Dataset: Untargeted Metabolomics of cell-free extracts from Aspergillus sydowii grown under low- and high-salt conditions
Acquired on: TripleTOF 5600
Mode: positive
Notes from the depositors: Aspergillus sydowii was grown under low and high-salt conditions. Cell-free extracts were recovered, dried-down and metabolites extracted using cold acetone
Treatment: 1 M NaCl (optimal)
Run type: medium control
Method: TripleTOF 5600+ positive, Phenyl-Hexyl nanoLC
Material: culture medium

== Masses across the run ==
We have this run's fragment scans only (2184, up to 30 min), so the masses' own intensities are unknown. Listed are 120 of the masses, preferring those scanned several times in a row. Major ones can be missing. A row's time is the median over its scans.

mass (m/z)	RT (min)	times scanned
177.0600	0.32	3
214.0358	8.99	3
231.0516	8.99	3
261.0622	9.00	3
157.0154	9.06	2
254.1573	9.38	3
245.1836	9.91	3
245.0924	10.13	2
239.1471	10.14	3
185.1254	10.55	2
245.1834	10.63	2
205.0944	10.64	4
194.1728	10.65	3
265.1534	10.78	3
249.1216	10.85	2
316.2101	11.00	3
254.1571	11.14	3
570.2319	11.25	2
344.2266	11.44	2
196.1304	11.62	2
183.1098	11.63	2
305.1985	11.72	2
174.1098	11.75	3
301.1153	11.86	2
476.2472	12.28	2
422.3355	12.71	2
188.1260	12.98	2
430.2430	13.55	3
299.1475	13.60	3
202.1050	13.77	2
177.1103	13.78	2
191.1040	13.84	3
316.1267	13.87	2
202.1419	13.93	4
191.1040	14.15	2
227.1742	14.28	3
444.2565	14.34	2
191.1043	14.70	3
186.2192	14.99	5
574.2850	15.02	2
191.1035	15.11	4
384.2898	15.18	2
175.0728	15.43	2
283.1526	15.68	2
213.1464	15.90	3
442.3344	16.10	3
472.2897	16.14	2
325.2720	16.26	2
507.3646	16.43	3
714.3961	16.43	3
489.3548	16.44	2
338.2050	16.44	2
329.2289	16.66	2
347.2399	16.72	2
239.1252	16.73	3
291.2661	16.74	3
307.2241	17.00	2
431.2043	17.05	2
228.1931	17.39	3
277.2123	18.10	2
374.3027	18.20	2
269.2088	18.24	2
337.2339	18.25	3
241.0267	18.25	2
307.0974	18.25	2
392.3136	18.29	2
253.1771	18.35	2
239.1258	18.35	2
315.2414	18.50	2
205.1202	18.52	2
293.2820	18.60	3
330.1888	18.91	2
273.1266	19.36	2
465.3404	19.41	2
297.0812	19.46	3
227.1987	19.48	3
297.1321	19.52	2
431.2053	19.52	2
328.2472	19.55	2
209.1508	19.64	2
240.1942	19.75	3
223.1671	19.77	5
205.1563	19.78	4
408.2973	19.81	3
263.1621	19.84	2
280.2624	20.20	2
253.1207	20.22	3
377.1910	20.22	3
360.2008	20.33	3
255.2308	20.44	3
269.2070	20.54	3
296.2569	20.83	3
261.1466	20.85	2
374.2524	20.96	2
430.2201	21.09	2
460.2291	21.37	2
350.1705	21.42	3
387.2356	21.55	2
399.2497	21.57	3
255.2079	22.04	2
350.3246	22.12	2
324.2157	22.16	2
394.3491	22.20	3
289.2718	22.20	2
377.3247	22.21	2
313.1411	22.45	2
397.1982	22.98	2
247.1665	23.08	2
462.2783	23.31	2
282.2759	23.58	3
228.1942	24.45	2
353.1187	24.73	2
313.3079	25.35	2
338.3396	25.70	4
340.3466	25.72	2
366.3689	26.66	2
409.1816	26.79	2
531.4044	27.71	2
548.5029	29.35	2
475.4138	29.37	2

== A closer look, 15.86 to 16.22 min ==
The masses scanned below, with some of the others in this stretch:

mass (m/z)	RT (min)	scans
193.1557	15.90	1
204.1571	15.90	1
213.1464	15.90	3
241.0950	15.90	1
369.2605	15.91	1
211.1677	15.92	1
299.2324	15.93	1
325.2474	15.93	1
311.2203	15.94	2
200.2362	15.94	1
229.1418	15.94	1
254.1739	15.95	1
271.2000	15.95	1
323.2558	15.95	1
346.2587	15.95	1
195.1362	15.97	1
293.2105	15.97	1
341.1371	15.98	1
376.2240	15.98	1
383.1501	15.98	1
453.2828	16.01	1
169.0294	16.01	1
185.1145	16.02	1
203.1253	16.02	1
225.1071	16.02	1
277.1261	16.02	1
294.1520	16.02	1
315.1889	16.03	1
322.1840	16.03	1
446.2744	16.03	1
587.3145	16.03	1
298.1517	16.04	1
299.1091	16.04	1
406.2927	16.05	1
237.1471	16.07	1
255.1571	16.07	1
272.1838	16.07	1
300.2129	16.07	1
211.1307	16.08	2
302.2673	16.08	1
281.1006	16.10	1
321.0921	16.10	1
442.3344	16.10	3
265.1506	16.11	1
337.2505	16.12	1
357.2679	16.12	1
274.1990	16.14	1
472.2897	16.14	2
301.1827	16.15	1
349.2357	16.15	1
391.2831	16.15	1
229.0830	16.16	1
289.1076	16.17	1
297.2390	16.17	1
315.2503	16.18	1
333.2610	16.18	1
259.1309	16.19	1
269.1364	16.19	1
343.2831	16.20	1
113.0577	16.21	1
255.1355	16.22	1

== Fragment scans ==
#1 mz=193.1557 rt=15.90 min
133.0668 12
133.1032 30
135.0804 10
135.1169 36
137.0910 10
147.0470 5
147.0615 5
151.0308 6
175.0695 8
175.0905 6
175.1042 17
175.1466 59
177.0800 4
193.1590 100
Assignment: The ion is C13H21O+. A better scan would help confirm this.

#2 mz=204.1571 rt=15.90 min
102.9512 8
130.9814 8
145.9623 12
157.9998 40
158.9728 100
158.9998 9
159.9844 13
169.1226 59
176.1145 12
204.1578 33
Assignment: Ion formula probably C10H22NO3+.

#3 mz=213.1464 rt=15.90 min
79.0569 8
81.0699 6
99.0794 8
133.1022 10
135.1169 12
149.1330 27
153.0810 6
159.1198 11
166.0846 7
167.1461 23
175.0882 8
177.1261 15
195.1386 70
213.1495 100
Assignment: Ion C12H21O3+, likely [M+H]+ of C12H20O3; structure open. Estimated probability 0.80.
Structure candidates, most likely first:
Dodecanedioic acid, O=C(O)CCCCCCCCCCC(=O)O as [M+H-H2O]+: 0.17
oxacyclotridecane-2,9-dione, O=C1CCCCCCC(=O)OCCCC1 as [M+H]+: 0.05
other: 0.78
Peaks:
213.1495 C12H21O3+ precursor
195.1386 C12H19O2+ (loss of H2O)
149.1330 C11H17+ (loss of CH2O2 + H2O)
135.1169 C10H15+ (loss of C2H6O3)
133.1022 C10H13+
99.0794 C6H11O+ (loss of C6H10O2)
81.0699 C6H9+ (loss of C6H12O3)

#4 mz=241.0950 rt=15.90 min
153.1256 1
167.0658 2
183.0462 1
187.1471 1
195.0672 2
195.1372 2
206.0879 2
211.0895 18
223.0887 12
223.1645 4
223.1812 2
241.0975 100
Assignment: Tentative formulas, best first: C14H13N2O2+, score 0.79. If right, neutral C14H12N2O2, [M+H]+. Under C14H13N2O2+: peaks explained: 223.0887 C14H11N2O+, 211.0895 C13H11N2O+, 183.0462 C12H7O2+.

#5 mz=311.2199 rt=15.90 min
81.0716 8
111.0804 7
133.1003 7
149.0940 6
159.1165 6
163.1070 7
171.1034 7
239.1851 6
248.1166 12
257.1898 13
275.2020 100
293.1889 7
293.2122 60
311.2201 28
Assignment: The ion is C18H31O4+. Estimated probability 0.99.
Peaks:
311.2201 C18H31O4+ precursor
293.2122 C18H29O3+ (loss of H2O)
275.2020 C18H27O2+ (loss of 2 H2O)
257.1898 C18H25O+ (loss of 3 H2O)
171.1034 C9H15O3+ (loss of C9H16O)
159.1165 C12H15+
133.1003 C10H13+ (loss of C8H18O4)
111.0804 C7H11O+
81.0716 C6H9+

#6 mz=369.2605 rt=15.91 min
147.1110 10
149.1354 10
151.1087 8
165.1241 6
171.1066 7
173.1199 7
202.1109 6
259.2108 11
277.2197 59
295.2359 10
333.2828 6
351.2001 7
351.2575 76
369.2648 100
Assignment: Ion C21H37O5+, likely [M+H]+ of C21H36O5; structure open. Estimated probability 0.81.
Peaks:
369.2648 C21H37O5+ precursor
351.2575 C21H35O4+ (loss of H2O)
277.2197 C18H29O2+ (loss of C3H8O3)

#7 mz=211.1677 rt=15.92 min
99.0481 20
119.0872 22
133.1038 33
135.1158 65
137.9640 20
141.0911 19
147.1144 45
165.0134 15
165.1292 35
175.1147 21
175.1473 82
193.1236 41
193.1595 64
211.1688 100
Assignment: The ion is C13H23O2+.

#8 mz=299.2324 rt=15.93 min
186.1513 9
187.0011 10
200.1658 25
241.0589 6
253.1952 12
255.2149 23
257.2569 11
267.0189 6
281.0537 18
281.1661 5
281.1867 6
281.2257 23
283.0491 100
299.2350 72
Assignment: Neutral losses: H2O to 281.2257, C2H6O to 253.1952.

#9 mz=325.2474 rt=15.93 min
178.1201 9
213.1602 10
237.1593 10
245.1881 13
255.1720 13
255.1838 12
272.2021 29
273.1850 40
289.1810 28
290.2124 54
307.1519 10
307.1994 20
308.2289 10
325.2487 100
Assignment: Ion formula probably C18H33N2O3+. Estimated probability 0.66.
Peaks:
325.2487 C18H33N2O3+ precursor
290.2124 C18H28NO2+ (loss of H2O + NH3)
272.2021 C18H26NO+ (loss of 2 H2O + NH3)
255.1720 C13H23N2O3+ (loss of C5H10)
245.1881 C12H25N2O3+ (loss of C6H8)
237.1593 C13H21N2O2+ (loss of C5H12O)
213.1602 C11H21N2O2+ (loss of C7H12O)

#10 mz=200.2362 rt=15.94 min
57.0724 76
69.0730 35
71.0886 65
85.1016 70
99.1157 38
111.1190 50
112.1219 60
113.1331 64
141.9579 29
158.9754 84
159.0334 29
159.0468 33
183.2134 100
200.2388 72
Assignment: The ion is C13H30N+.

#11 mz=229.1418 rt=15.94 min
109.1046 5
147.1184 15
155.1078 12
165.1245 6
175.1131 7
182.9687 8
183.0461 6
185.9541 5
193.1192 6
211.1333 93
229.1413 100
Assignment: Neutral losses: H2O to 211.1333. Tentative formulas, best first: C12H21O4+, score 0.90. If right, neutral C12H20O4, [M+H]+. Under C12H21O4+: assigned product ions: 211.1333 C12H19O3+, 175.1131 C12H15O+, 155.1078 C9H15O2+, 147.1184 C11H15+. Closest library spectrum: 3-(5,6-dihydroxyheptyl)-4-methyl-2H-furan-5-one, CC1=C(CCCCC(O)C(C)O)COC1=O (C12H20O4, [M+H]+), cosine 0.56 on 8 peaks; too weak to name it.

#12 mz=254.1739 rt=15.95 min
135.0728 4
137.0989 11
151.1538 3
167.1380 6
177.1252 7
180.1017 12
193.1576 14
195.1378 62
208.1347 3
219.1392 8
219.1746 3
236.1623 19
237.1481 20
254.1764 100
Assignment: Ion C14H24NO3+, likely [M+H]+ of C14H23NO3; structure open. A better scan would help confirm this. Estimated probability 0.73.
Peaks:
254.1764 C14H24NO3+ precursor
237.1481 C14H21O3+ (loss of NH3)
219.1392 C14H19O2+ (loss of H2O + NH3)
208.1347 C12H18NO2+ (loss of C2H6O)
195.1378 C12H19O2+ (loss of C2H5NO)
193.1576 C13H21O+ (loss of CH3NO2)
180.1017 C10H14NO2+ (loss of C4H10O)

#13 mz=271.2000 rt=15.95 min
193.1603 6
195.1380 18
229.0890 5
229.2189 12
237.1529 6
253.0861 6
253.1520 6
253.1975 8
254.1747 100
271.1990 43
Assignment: Appears at about the same time as scan 12, and the two masses fit one molecule, C14H23NO3, as [M+H]+ there and [M+NH4]+ here. So this ion is probably C14H27N2O3+.
Peaks:
254.1747 C14H24NO3+ (loss of NH3)
195.1380 C12H19O2+ (loss of C2H8N2O)
193.1603 C13H21O+ (loss of CH6N2O2)

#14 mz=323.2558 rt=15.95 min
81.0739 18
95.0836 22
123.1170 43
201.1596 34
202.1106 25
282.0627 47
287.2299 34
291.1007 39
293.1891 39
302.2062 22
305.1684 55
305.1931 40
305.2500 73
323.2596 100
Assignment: Ion formula probably C20H35O3+.

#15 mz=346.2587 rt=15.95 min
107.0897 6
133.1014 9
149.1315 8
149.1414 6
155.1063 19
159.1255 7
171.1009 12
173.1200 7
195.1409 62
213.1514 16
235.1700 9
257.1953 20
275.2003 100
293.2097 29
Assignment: The ion is C18H36NO5+. A better scan would help confirm this. Estimated probability 0.96.
Peaks:
293.2097 C18H29O3+ (loss of 2 H2O + NH3)
275.2003 C18H27O2+
235.1700 C15H23O2+
171.1009 C9H15O3+ (loss of C9H21NO2)
155.1063 C9H15O2+ (loss of C9H21NO3)
149.1315 C11H17+
133.1014 C10H13+

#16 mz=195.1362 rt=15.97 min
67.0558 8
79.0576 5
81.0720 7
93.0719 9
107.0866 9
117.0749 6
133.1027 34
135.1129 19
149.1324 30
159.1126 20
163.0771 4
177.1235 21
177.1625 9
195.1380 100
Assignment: The ion is C12H19O2+. A better scan would help confirm this.

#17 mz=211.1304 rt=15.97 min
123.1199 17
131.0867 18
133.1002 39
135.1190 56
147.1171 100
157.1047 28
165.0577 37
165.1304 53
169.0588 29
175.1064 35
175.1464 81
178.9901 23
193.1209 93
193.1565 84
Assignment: The ion is C12H19O3+. A better scan would help confirm this.

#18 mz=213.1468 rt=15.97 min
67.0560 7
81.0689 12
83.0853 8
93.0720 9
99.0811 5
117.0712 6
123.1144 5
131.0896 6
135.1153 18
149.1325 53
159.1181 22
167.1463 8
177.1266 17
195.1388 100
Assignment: Ion C12H21O3+, likely [M+H]+ of C12H20O3; structure open. Estimated probability 0.76.
Peaks:
195.1388 C12H19O2+ (loss of H2O)
177.1266 C12H17O+ (loss of 2 H2O)
159.1181 C12H15+ (loss of 3 H2O)
149.1325 C11H17+ (loss of CH2O2 + H2O)
117.0712 C9H9+
99.0811 C6H11O+ (loss of C6H10O2)
83.0853 C6H11+ (loss of C6H10O3)
81.0689 C6H9+ (loss of C6H12O3)
67.0560 C5H7+ (loss of C7H14O3)

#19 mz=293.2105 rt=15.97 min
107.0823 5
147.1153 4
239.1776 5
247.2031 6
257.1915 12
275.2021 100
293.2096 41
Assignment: The ion is C18H29O3+. Estimated probability 1.00.
Peaks:
293.2096 C18H29O3+ precursor
275.2021 C18H27O2+ (loss of H2O)
257.1915 C18H25O+ (loss of 2 H2O)

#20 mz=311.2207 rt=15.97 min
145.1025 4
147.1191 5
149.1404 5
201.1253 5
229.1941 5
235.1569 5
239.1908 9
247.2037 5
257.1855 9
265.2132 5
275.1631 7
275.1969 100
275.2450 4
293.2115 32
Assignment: Ion C18H31O4+, likely [M+H]+ of C18H30O4; structure open.

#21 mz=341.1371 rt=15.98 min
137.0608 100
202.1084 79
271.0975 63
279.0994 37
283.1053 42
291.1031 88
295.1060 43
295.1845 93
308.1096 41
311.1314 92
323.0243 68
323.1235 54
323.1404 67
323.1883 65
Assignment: Ion formula probably C20H21O5+.

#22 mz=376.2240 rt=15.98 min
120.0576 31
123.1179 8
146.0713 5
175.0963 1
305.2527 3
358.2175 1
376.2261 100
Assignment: Fragments with one fitting formula: 123.1179 C9H15+. Tentative formulas, best first: C17H34N3O4S+, score 0.13.

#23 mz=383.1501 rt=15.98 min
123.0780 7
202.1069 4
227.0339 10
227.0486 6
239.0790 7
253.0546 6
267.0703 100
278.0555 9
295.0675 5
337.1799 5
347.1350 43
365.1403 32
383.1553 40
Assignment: Neutral losses: H2O to 365.1403, 2 H2O to 347.1350.

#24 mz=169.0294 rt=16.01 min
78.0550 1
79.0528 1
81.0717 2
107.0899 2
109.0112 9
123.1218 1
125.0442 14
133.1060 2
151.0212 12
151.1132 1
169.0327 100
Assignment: Ion C8H9O2S+, likely [M+H]+ of C8H8O2S; structure open. Estimated probability 0.97.
Structure candidates for C8H8O2S [M+H]+, most likely first:
4-methylsulfanylbenzoic acid, CSc1ccc(C(=O)O)cc1: 0.10
5,6-dihydro-4H-cyclopenta[b]thiophene-2-carboxylic acid, O=C(O)c1cc2c(s1)CCC2: 0.05
other: 0.85
Peaks:
169.0327 C8H9O2S+ precursor
151.0212 C8H7OS+ (loss of H2O)
109.0112 C6H5S+ (loss of C2H4O2)
81.0717 C6H9+ (loss of C2O2S)
79.0528 C6H7+ (loss of C2H2O2S)

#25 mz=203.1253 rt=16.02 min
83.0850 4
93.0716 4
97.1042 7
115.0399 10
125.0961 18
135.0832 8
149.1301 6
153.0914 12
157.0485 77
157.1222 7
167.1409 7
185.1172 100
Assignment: Ion C10H19O4+, likely [M+H]+ of C10H18O4; structure open. Estimated probability 0.97.
Structure candidates for C10H18O4 [M+H]+, most likely first:
COC(=O)CCCCCCCC(=O)O: 0.34
Sebacic acid, O=C(O)CCCCCCCCC(=O)O: 0.06
other: 0.60
Peaks:
185.1172 C10H17O3+ (loss of H2O)
157.1222 C9H17O2+ (loss of CH2O2)
153.0914 C9H13O2+
125.0961 C8H13O+ (loss of C2H6O3)
115.0399 C5H7O3+ (loss of C5H12O)
93.0716 C7H9+
83.0850 C6H11+ (loss of C4H8O4)

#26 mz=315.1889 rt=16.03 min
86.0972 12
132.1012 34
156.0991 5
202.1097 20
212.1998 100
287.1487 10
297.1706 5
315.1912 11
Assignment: Ion formula probably C15H27N2O5+. A better scan would help confirm this. Estimated probability 0.76.
Peaks:
315.1912 C15H27N2O5+ precursor
212.1998 C13H26NO+ (loss of C2HNO4)
202.1097 C9H16NO4+ (loss of C6H11NO)
132.1012 C6H14NO2+ (loss of C9H13NO3)
86.0972 C5H12N+

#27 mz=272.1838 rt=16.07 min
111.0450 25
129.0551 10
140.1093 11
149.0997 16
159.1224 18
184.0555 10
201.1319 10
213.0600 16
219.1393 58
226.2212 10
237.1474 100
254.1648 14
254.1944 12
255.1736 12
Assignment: Ion formula probably C14H26NO4+. Estimated probability 0.85.
Peaks:
237.1474 C14H21O3+ (loss of H2O + NH3)
219.1393 C14H19O2+ (loss of 2 H2O + NH3)
129.0551 C6H9O3+ (loss of C8H17NO)
111.0450 C6H7O2+ (loss of C8H19NO2)

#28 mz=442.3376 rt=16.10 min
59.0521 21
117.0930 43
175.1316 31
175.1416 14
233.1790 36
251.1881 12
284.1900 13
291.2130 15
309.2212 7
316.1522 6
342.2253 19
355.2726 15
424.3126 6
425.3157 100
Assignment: The ion is C21H48NO8+. A better scan would help confirm this. Estimated probability 0.97.
Peaks:
425.3157 C21H45O8+ (loss of NH3)
251.1881 C12H27O5+ (loss of C9H21NO3)
117.0930 C6H13O2+

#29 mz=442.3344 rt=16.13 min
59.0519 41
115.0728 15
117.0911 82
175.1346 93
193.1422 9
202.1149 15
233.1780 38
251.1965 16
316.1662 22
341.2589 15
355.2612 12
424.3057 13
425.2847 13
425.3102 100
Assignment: The ion is C21H48NO8+. A better scan would help confirm this. Estimated probability 0.97.
Peaks:
425.3102 C21H45O8+ (loss of NH3)
193.1422 C9H21O4+
175.1346 C9H19O3+
117.0911 C6H13O2+

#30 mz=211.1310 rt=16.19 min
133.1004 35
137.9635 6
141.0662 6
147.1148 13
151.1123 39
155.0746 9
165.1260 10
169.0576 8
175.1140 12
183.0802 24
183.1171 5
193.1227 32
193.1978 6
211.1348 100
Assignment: Ion C12H19O3+, likely [M+H]+ of C12H18O3; structure open. Estimated probability 0.91.
Structure candidates for C12H18O3 [M+H]+, most likely first:
Jasmonic acid, CCC=CCC1C(=O)CCC1CC(=O)O: 0.10
2-[2-(3-methylbut-2-enyl)-3-oxocyclopentyl]acetic acid, CC(C)=CCC1C(=O)CCC1CC(=O)O: 0.07
Botryosphaerinone, CCC=CCC1CC(=O)CC1CC(=O)O: 0.04
other: 0.79
Peaks:
211.1348 C12H19O3+ precursor
193.1227 C12H17O2+ (loss of H2O)
175.1140 C12H15O+ (loss of 2 H2O)
151.1123 C10H15O+ (loss of C2H4O2)
133.1004 C10H13+ (loss of C2H6O3)

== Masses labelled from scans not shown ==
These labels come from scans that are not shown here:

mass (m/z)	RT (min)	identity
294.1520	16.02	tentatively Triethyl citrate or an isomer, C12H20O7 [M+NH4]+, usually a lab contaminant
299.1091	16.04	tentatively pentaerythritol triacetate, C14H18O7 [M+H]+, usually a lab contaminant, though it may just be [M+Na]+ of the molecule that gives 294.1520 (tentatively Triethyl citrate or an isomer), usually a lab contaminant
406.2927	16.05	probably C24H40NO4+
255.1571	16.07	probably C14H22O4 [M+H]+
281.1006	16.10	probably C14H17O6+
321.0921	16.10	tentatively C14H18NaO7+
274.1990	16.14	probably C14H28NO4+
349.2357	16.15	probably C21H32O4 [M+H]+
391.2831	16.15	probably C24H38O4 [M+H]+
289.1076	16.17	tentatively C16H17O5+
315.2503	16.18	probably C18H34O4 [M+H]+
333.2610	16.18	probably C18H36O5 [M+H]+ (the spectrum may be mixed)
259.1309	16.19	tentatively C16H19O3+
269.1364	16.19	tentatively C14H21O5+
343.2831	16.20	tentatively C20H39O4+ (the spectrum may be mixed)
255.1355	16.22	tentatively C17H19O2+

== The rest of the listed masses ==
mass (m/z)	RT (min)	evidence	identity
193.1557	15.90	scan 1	probably C13H21O+
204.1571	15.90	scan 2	tentatively C10H22NO3+
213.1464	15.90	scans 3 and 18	probably C12H20O3 [M+H]+
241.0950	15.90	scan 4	no label
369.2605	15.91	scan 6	probably C21H36O5 [M+H]+
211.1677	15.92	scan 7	probably C13H23O2+
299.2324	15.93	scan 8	no label
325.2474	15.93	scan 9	tentatively C18H33N2O3+
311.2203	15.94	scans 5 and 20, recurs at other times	probably C18H30O4 [M+H]+ (perhaps background, or a peak's tail)
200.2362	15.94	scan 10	probably C13H30N+
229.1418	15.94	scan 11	no label
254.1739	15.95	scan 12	probably C14H23NO3 [M+H]+
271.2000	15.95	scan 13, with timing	probably [M+NH4]+ of the molecule that gives 254.1739 (C14H23NO3)
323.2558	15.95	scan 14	tentatively C20H35O3+
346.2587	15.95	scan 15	probably C18H36NO5+
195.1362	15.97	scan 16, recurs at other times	probably C12H19O2+ (perhaps background, or a peak's tail)
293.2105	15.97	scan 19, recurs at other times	C18H29O3+ (perhaps background, or a peak's tail)
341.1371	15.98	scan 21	tentatively C20H21O5+
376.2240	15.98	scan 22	no label
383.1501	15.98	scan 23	no label
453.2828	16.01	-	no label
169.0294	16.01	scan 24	probably C8H8O2S [M+H]+
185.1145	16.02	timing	probably [M+H-H2O]+ of the molecule that gives 203.1253 (C10H18O4)
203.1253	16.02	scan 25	probably C10H18O4 [M+H]+
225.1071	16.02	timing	probably [M+Na]+ of the molecule that gives 203.1253 (C10H18O4)
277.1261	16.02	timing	probably [M+H]+ of the molecule that gives 294.1520 (tentatively Triethyl citrate or an isomer), usually a lab contaminant
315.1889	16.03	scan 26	tentatively C15H27N2O5+
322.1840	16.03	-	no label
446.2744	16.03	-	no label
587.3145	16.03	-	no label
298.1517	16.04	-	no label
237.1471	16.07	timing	probably [M+H-H2O]+ of the molecule that gives 255.1571 (C14H22O4)
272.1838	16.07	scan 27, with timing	probably [M+NH4]+ of the molecule that gives 255.1571 (C14H22O4)
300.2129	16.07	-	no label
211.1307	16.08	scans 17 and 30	probably C12H18O3 [M+H]+
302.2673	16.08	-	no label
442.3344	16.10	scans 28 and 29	probably C21H48NO8+
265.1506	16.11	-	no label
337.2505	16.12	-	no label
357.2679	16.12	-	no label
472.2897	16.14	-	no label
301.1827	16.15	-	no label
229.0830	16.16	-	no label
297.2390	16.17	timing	probably [M+H-2H2O]+ of the molecule that gives 333.2610 (C18H36O5)
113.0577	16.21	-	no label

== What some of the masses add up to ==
- At 15.95 min, 2 masses probably come from one molecule, C14H23NO3: 254.1739 [M+H]+ and 271.2000 [M+NH4]+.
- At 16.02 min, 3 masses probably come from one molecule, C10H18O4: 203.1253 [M+H]+, 225.1071 [M+Na]+ and 185.1145 [M+H-H2O]+.
- At 16.02 min, 2 masses probably come from one molecule, tentatively Triethyl citrate or an isomer (C12H20O7), usually a lab contaminant: 294.1520 [M+NH4]+ and 277.1261 [M+H]+.
- At 16.07 min, 3 masses probably come from one molecule, C14H22O4: 255.1571 [M+H]+, 272.1838 [M+NH4]+ and 237.1471 [M+H-H2O]+.
- At 16.18 min, 2 masses probably come from one molecule, C18H36O5: 333.2610 [M+H]+ and 297.2390 [M+H-2H2O]+.